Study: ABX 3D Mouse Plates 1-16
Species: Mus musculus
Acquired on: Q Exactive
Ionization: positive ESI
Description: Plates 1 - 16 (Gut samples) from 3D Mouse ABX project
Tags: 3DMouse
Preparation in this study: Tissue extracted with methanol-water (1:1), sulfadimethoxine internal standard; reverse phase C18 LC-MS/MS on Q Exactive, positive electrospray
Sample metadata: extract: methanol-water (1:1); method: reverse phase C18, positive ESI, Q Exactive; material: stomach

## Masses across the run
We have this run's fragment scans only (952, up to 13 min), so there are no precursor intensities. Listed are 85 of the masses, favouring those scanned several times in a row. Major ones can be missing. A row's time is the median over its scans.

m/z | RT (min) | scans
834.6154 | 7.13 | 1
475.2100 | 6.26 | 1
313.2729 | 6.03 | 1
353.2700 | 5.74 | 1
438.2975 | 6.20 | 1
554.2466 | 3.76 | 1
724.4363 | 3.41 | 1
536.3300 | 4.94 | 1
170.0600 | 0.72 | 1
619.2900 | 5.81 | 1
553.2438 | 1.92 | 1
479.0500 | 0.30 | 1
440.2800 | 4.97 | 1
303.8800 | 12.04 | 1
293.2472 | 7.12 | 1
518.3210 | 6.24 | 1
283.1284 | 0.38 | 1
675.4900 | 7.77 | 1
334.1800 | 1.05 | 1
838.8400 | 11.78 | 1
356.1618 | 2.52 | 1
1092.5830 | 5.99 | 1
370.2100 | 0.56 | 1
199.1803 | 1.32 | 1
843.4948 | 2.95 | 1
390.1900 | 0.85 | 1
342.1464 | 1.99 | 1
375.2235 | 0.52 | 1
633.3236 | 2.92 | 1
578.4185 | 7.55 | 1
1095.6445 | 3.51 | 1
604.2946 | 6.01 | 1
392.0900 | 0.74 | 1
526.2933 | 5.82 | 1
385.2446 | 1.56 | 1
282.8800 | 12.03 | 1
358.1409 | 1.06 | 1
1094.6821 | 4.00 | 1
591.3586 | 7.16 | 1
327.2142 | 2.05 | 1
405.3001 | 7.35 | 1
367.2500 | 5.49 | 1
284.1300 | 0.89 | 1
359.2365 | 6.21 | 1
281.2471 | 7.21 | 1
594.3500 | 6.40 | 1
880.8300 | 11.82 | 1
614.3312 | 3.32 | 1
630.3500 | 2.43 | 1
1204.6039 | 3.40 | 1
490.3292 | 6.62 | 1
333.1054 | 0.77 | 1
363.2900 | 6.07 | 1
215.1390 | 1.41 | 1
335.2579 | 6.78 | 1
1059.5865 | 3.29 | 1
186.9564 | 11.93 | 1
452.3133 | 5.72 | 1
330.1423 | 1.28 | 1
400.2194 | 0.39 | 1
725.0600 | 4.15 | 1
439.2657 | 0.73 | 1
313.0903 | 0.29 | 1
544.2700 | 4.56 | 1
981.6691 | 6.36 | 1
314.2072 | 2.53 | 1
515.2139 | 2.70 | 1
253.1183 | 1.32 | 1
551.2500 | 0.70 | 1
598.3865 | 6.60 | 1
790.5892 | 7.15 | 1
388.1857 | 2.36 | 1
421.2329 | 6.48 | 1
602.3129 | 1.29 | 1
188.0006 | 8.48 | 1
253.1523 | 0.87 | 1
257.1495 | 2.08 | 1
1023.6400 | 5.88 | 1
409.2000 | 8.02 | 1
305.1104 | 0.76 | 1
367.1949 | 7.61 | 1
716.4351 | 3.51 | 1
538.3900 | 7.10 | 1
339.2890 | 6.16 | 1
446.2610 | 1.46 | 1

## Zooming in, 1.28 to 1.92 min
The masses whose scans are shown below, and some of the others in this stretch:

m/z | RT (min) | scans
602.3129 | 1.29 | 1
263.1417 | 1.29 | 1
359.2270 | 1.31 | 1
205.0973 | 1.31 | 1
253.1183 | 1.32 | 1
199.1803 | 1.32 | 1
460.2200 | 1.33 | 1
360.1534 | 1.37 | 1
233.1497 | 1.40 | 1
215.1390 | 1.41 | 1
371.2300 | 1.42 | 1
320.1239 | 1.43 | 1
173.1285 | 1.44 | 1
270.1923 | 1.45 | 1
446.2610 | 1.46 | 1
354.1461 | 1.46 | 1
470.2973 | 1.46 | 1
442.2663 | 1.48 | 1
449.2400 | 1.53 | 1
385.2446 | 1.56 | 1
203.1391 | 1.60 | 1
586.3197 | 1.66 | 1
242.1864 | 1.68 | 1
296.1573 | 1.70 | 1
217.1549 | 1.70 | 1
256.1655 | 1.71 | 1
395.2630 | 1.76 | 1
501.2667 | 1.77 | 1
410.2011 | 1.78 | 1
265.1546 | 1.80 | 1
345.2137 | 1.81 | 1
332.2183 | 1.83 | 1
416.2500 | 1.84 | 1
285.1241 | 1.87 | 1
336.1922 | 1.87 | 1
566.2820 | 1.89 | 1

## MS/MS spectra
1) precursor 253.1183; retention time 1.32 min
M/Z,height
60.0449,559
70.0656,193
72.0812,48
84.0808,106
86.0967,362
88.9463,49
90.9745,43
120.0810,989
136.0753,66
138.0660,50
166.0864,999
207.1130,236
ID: C12H16N2O4, [M+H]+: Ser-phe or an isomer (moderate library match). NC(CO)C(=O)NC(Cc1ccccc1)C(=O)O. (Organic acids and derivatives > Carboxylic acids and derivatives).
Peak assignments: 60.0449: C2H6NO+ (C10H11NO3 lost) | 70.0656: C4H8N+ (C8H9NO4 lost) | 72.0812: C4H10N+ (C8H7NO4 lost) | 84.0808: C5H10N+ (C7H7NO4 lost) | 86.0967: C5H12N+ (C7H5NO4 lost) | 120.0810: C8H10N+ (C4H7NO4 lost) | 136.0753: C8H10NO+ (C4H7NO3 lost) | 166.0864: C9H12NO2+ (C3H5NO2 lost) | 207.1130: C11H15N2O2+ (CH2O2 lost)

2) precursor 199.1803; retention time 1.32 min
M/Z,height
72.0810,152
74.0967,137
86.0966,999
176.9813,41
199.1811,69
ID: Composition C11H23N2O+; not identified further. Estimated probability 0.94.
Peak assignments: 72.0810: C4H10N+ (C7H13NO lost) | 74.0967: C4H12N+ (C7H11NO lost) | 86.0966: C5H12N+ (C6H11NO lost) | 199.1811: C11H23N2O+ (precursor)

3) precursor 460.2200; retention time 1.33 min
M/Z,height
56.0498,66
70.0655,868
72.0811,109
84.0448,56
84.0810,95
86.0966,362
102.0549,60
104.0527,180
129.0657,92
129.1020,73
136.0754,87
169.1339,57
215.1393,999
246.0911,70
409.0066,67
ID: Ion C19H34N5O6S+, likely [M+H]+ of C19H33N5O6S; structure open. Estimated probability 0.84.
Ranked candidates for C19H33N5O6S [M+H]+: CSCCC(N)C(=O)NC(CC(N)=O)C(=O)N1CCCC1C(=O)NC(C(=O)O)C(C)C (in silico) (0.14) | none of these (0.86)
Peak assignments: 56.0498: C3H6N+ | 70.0655: C4H8N+ | 72.0811: C4H10N+ | 84.0448: C4H6NO+ | 84.0810: C5H10N+ | 86.0966: C5H12N+ | 102.0549: C4H8NO2+ | 104.0527: C4H10NS+ | 129.0657: C5H9N2O2+ | 129.1020: C6H13N2O+ | 136.0754: C8H10NO+ | 169.1339: C9H17N2O+ | 215.1393: C10H19N2O3+

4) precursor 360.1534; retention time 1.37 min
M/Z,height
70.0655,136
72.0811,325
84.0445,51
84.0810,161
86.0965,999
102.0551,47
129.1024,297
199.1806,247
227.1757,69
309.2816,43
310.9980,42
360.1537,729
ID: Low-mass fragments fit 129.1024 C6H13N2O+, 86.0965 C5H12N+, 84.0810 C5H10N+, 84.0445 C4H6NO+, 72.0811 C4H10N+, 70.0655 C4H8N+.

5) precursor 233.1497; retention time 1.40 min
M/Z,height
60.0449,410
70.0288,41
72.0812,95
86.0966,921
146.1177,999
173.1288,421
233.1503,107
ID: Ion C10H21N2O4+, likely [M+H]+ of C10H20N2O4; structure open. Estimated probability 0.99. Class: Carboxylic acids and derivatives.
Ranked candidates for C10H20N2O4 [M+H]+: CCC(C)C(NC(=O)C(N)CO)C(=O)OC (in silico) (0.12) | none of these (0.88)
Peak assignments: 60.0449: C2H6NO+ (C8H15NO3 lost) | 70.0288: C3H4NO+ (C7H17NO3 lost) | 72.0812: C4H10N+ (C6H11NO4 lost) | 86.0966: C5H12N+ (C5H9NO4 lost) | 146.1177: C7H16NO2+ (C3H5NO2 lost) | 173.1288: C8H17N2O2+ (C2H4O2 lost) | 233.1503: C10H21N2O4+ (precursor)

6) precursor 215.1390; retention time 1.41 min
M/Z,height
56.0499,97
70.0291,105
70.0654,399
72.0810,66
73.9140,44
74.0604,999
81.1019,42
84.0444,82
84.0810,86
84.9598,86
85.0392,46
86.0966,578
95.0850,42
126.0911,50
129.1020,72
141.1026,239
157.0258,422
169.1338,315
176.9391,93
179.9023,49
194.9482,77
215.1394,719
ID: Composition C10H19N2O3+; not identified further. Estimated probability 0.99.
Peak assignments: 56.0499: C3H6N+ (C7H13NO3 lost) | 70.0291: C3H4NO+ (C7H15NO2 lost) | 70.0654: C4H8N+ (C6H11NO3 lost) | 72.0810: C4H10N+ (C6H9NO3 lost) | 74.0604: C3H8NO+ (C7H11NO2 lost) | 84.0444: C4H6NO+ (C6H13NO2 lost) | 84.0810: C5H10N+ (C5H9NO3 lost) | 85.0392: C3H5N2O+ (C7H14O2 lost) | 86.0966: C5H12N+ (C5H7NO3 lost) | 95.0850: C7H11+ (C3H8N2O3 lost) | 126.0911: C7H12NO+ (C3H7NO2 lost) | 129.1020: C6H13N2O+ (C4H6O2 lost) | 141.1026: C7H13N2O+ (C3H6O2 lost) | 169.1338: C9H17N2O+ (CH2O2 lost) | 215.1394: C10H19N2O3+ (precursor)

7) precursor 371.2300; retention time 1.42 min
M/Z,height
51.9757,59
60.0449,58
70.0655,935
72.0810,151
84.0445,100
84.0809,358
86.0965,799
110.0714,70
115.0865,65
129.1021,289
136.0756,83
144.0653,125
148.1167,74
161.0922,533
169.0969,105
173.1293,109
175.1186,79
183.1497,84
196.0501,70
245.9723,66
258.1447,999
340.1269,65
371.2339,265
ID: Ion C17H31N4O5+, likely [M+H]+ of C17H30N4O5; structure open. Estimated probability 0.94. Class: Carboxylic acids and derivatives.
Peak assignments: 60.0449: C2H6NO+ | 70.0655: C4H8N+ | 72.0810: C4H10N+ | 84.0445: C4H6NO+ | 84.0809: C5H10N+ | 86.0965: C5H12N+ | 110.0714: C5H8N3+ | 115.0865: C5H11N2O+ | 129.1021: C6H13N2O+ | 136.0756: C8H10NO+ | 144.0653: C6H10NO3+ | 161.0922: C6H13N2O3+ | 169.0969: C8H13N2O2+ | 173.1293: C8H17N2O2+ (C9H14N2O3 lost) | 175.1186: C6H15N4O2+ (C11H16O3 lost) | 183.1497: C10H19N2O+ (C7H12N2O4 lost) | 196.0501: C11H6N3O+ | 258.1447: C11H20N3O4+ (C6H11NO lost)

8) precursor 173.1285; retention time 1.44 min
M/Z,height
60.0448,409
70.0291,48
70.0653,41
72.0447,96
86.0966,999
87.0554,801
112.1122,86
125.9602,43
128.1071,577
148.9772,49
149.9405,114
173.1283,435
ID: Composition C8H17N2O2+; not identified further. Estimated probability 1.00. Class: Carboxylic acids and derivatives. Possibly formed in the source.
Peak assignments: 60.0448: C2H6NO+ (C6H11NO lost) | 70.0291: C3H4NO+ (C5H13NO lost) | 70.0653: C4H8N+ (C4H9NO2 lost) | 72.0447: C3H6NO+ (C5H11NO lost) | 86.0966: C5H12N+ (C3H5NO2 lost) | 87.0554: C3H7N2O+ (C5H10O lost) | 112.1122: C7H14N+ (CH3NO2 lost) | 128.1071: C7H14NO+ (CH3NO lost) | 173.1283: C8H17N2O2+ (precursor)

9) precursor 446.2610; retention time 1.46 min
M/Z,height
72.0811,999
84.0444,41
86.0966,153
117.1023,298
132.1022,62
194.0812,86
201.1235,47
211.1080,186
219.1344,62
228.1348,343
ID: Ion C19H36N5O7+, likely [M+H]+ of C19H35N5O7; structure open. Estimated probability 0.99.
Ranked candidates for C19H35N5O7 [M+H]+: CC(C)CC(NC(=O)C(CO)NC(=O)C(CCC(N)=O)NC(=O)C(N)C(C)C)C(=O)O (in silico) (0.10) | CCC(C)C(NC(=O)C(CO)NC(=O)C(CCC(N)=O)NC(=O)C(N)C(C)C)C(=O)O (in silico) (0.05) | none of these (0.85)
Peak assignments: 72.0811: C4H10N+ | 84.0444: C4H6NO+ | 86.0966: C5H12N+ | 117.1023: C5H13N2O+ | 132.1022: C6H14NO2+ | 194.0812: C10H12NO3+ | 201.1235: C9H17N2O3+ | 211.1080: C10H15N2O3+ | 219.1344: C9H19N2O4+ | 228.1348: C10H18N3O3+

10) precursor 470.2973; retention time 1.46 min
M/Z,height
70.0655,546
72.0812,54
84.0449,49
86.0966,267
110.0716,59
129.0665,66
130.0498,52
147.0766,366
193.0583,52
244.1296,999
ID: Composition C22H40N5O6+; not identified further. Estimated probability 0.99. Class: Polypeptides.
Peak assignments: 70.0655: C4H8N+ | 72.0812: C4H10N+ | 84.0449: C4H6NO+ | 86.0966: C5H12N+ | 110.0716: C5H8N3+ | 129.0665: C5H9N2O2+ | 130.0498: C5H8NO3+ | 147.0766: C5H11N2O3+ | 244.1296: C10H18N3O4+

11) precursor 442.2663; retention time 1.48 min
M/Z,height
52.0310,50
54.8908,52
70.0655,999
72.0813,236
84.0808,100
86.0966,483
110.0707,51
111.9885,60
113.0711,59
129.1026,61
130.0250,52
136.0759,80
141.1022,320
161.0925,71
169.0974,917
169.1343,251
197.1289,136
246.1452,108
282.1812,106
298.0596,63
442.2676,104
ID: Ion C20H36N5O6+, likely [M+H]+ of C20H35N5O6; structure open. Estimated probability 0.97. Class: Polypeptides.
Ranked candidates for C20H35N5O6 [M+H]+: CC(C)CC(NC(=O)C(C)NC(=O)C1CCCN1)C(=O)NC(C)C(=O)NC(C)C(=O)O (in silico) (0.11) | CCC(C)C(NC(=O)C(C)NC(=O)C1CCCN1)C(=O)NC(C)C(=O)NC(C)C(=O)O (in silico) (0.05) | none of these (0.84)
Peak assignments: 70.0655: C4H8N+ | 72.0813: C4H10N+ | 84.0808: C5H10N+ | 86.0966: C5H12N+ | 110.0707: C5H8N3+ | 113.0711: C5H9N2O+ | 129.1026: C6H13N2O+ | 130.0250: C3H4N3O3+ | 136.0759: C8H10NO+ | 141.1022: C7H13N2O+ | 161.0925: C6H13N2O3+ | 169.0974: C8H13N2O2+ | 169.1343: C9H17N2O+ | 197.1289: C10H17N2O2+ | 246.1452: C10H20N3O4+ (C10H16N2O2 lost) | 282.1812: C14H24N3O3+ (C6H12N2O3 lost) | 442.2676: C20H36N5O6+ (precursor)

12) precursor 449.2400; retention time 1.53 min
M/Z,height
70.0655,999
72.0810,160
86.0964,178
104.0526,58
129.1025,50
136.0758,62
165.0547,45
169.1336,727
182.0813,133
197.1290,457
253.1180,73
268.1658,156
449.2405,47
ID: Ion C22H33N4O6+, likely [M+H]+ of C22H32N4O6; structure open. Estimated probability 0.98. Class: Polypeptides.
Ranked candidates for C22H32N4O6 [M+H]+: CC(NC(=O)C(NC(=O)C1CCCN1)C(C)C)C(=O)NC(Cc1ccc(O)cc1)C(=O)O (in silico) (0.22) | none of these (0.78)
Peak assignments: 70.0655: C4H8N+ | 72.0810: C4H10N+ | 86.0964: C5H12N+ | 129.1025: C6H13N2O+ | 136.0758: C8H10NO+ | 165.0547: C9H9O3+ | 169.1336: C9H17N2O+ | 182.0813: C9H12NO3+ | 197.1290: C10H17N2O2+ | 253.1180: C12H17N2O4+ (C10H16N2O2 lost) | 268.1658: C13H22N3O3+ (C9H11NO3 lost) | 449.2405: C22H33N4O6+ (precursor)

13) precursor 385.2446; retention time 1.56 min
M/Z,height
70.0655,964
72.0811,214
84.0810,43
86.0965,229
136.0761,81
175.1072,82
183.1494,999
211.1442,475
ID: Ion C18H33N4O5+, likely [M+H]+ of C18H32N4O5; structure open. Estimated probability 0.98. Class: Polypeptides.
Ranked candidates for C18H32N4O5 [M+H]+: CCC(C)C(NC(=O)C1CCCN1)C(=O)NC(C(=O)NCC(=O)O)C(C)C (in silico) (0.14) | CC(C)CC(NC(=O)C1CCCN1)C(=O)NC(C(=O)NCC(=O)O)C(C)C (in silico) (0.07) | none of these (0.79)
Peak assignments: 70.0655: C4H8N+ | 72.0811: C4H10N+ | 84.0810: C5H10N+ | 86.0965: C5H12N+ | 136.0761: C8H10NO+ | 175.1072: C7H15N2O3+ | 183.1494: C10H19N2O+ | 211.1442: C11H19N2O2+ (C7H14N2O3 lost)

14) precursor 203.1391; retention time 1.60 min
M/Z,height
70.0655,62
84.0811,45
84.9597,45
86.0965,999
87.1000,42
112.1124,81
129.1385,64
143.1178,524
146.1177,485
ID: Composition C9H19N2O3+; not identified further. Estimated probability 1.00. Class: Carboxylic acids and derivatives.
Peak assignments: 70.0655: C4H8N+ (C5H11NO3 lost) | 84.0811: C5H10N+ (C4H9NO3 lost) | 86.0965: C5H12N+ (C4H7NO3 lost) | 112.1124: C7H14N+ (C2H5NO3 lost) | 129.1385: C7H17N2+ (C2H2O3 lost) | 143.1178: C7H15N2O+ (C2H4O2 lost) | 146.1177: C7H16NO2+ (C2H3NO lost)

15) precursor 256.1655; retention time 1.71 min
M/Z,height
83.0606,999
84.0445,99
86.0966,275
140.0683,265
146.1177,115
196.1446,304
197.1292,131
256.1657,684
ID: Tentative composition C12H22N3O3+. Another ion of the same compound would help confirm this. Estimated probability 0.89.
Peak assignments: 83.0606: C4H7N2+ (C8H15NO3 lost) | 84.0445: C4H6NO+ (C8H16N2O2 lost) | 86.0966: C5H12N+ (C7H10N2O3 lost) | 146.1177: C7H16NO2+ (C5H6N2O lost) | 196.1446: C10H18N3O+ (C2H4O2 lost) | 197.1292: C10H17N2O2+ (C2H5NO lost) | 256.1657: C12H22N3O3+ (precursor)

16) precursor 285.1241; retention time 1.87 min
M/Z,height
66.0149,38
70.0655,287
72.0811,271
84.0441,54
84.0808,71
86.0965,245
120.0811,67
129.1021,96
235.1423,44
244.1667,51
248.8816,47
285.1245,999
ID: Ion C11H22N2NaO3S+, likely [M+Na]+ of C11H22N2O3S; structure open. Estimated probability 0.91. Class: Carboxylic acids and derivatives. Another ion of the same compound would help confirm this.
Peak assignments: 70.0655: C4H8N+ | 72.0811: C4H10N+ | 84.0441: C4H6NO+ | 84.0808: C5H10N+ | 86.0965: C5H12N+ (C6H10NNaO3S lost) | 120.0811: C8H10N+ | 129.1021: C6H13N2O+ (C5H9NaO2S lost) | 235.1423: C11H20N2NaO2+ (H2OS lost) | 285.1245: C11H22N2NaO3S+ (precursor)

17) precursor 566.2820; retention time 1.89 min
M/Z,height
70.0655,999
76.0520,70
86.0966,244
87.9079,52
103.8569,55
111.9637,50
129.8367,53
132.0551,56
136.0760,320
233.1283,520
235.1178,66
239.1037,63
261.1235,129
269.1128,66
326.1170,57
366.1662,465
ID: Ion C26H40N5O9+, likely [M+H]+ of C26H39N5O9; structure open. Estimated probability 0.91. Class: Polypeptides.
Peak assignments: 70.0655: C4H8N+ | 86.0966: C5H12N+ | 132.0551: C7H6N3+ | 136.0760: C8H10NO+ | 233.1283: C13H17N2O2+ | 235.1178: C10H19O6+ | 239.1037: C11H15N2O4+ | 261.1235: C14H17N2O3+ | 269.1128: C12H17N2O5+ | 366.1662: C17H24N3O6+

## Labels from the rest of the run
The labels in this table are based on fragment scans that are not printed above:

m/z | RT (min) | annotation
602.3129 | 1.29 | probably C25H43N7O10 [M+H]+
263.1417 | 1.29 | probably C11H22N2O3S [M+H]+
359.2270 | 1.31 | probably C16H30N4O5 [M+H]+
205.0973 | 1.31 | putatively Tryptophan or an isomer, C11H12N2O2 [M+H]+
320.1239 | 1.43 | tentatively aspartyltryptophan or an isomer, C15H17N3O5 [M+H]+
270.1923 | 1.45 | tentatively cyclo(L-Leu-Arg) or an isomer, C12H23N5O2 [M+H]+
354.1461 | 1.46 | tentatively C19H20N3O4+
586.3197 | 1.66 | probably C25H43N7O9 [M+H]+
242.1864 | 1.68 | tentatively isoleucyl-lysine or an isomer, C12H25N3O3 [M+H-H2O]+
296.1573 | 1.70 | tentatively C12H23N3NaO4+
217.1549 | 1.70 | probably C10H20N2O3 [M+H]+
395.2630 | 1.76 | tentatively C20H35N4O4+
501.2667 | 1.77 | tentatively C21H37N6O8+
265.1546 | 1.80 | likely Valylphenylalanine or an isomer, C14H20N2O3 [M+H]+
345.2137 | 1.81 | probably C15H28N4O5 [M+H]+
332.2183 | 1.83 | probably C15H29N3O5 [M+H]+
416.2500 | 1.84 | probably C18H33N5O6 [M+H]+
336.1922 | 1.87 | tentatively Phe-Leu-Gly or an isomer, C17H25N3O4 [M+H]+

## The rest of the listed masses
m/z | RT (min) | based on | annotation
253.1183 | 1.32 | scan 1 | tentatively Ser-phe or an isomer, C12H16N2O4 [M+H]+
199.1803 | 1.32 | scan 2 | C11H23N2O+
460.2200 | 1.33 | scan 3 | probably C19H33N5O6S [M+H]+
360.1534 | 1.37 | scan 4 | not assigned
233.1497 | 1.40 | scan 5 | probably C10H20N2O4 [M+H]+
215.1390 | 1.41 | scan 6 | C10H19N2O3+
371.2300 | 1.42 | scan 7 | probably C17H30N4O5 [M+H]+
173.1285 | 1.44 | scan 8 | C8H17N2O2+
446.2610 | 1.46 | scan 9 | probably C19H35N5O7 [M+H]+
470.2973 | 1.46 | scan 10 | C22H40N5O6+
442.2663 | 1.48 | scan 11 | probably C20H35N5O6 [M+H]+
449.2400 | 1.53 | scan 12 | probably C22H32N4O6 [M+H]+
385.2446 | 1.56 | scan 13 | probably C18H32N4O5 [M+H]+
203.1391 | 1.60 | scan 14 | C9H19N2O3+
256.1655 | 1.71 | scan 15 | tentatively C12H22N3O3+
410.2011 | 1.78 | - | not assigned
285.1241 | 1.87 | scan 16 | probably C11H22N2O3S [M+Na]+
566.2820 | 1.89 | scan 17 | probably C26H39N5O9 [M+H]+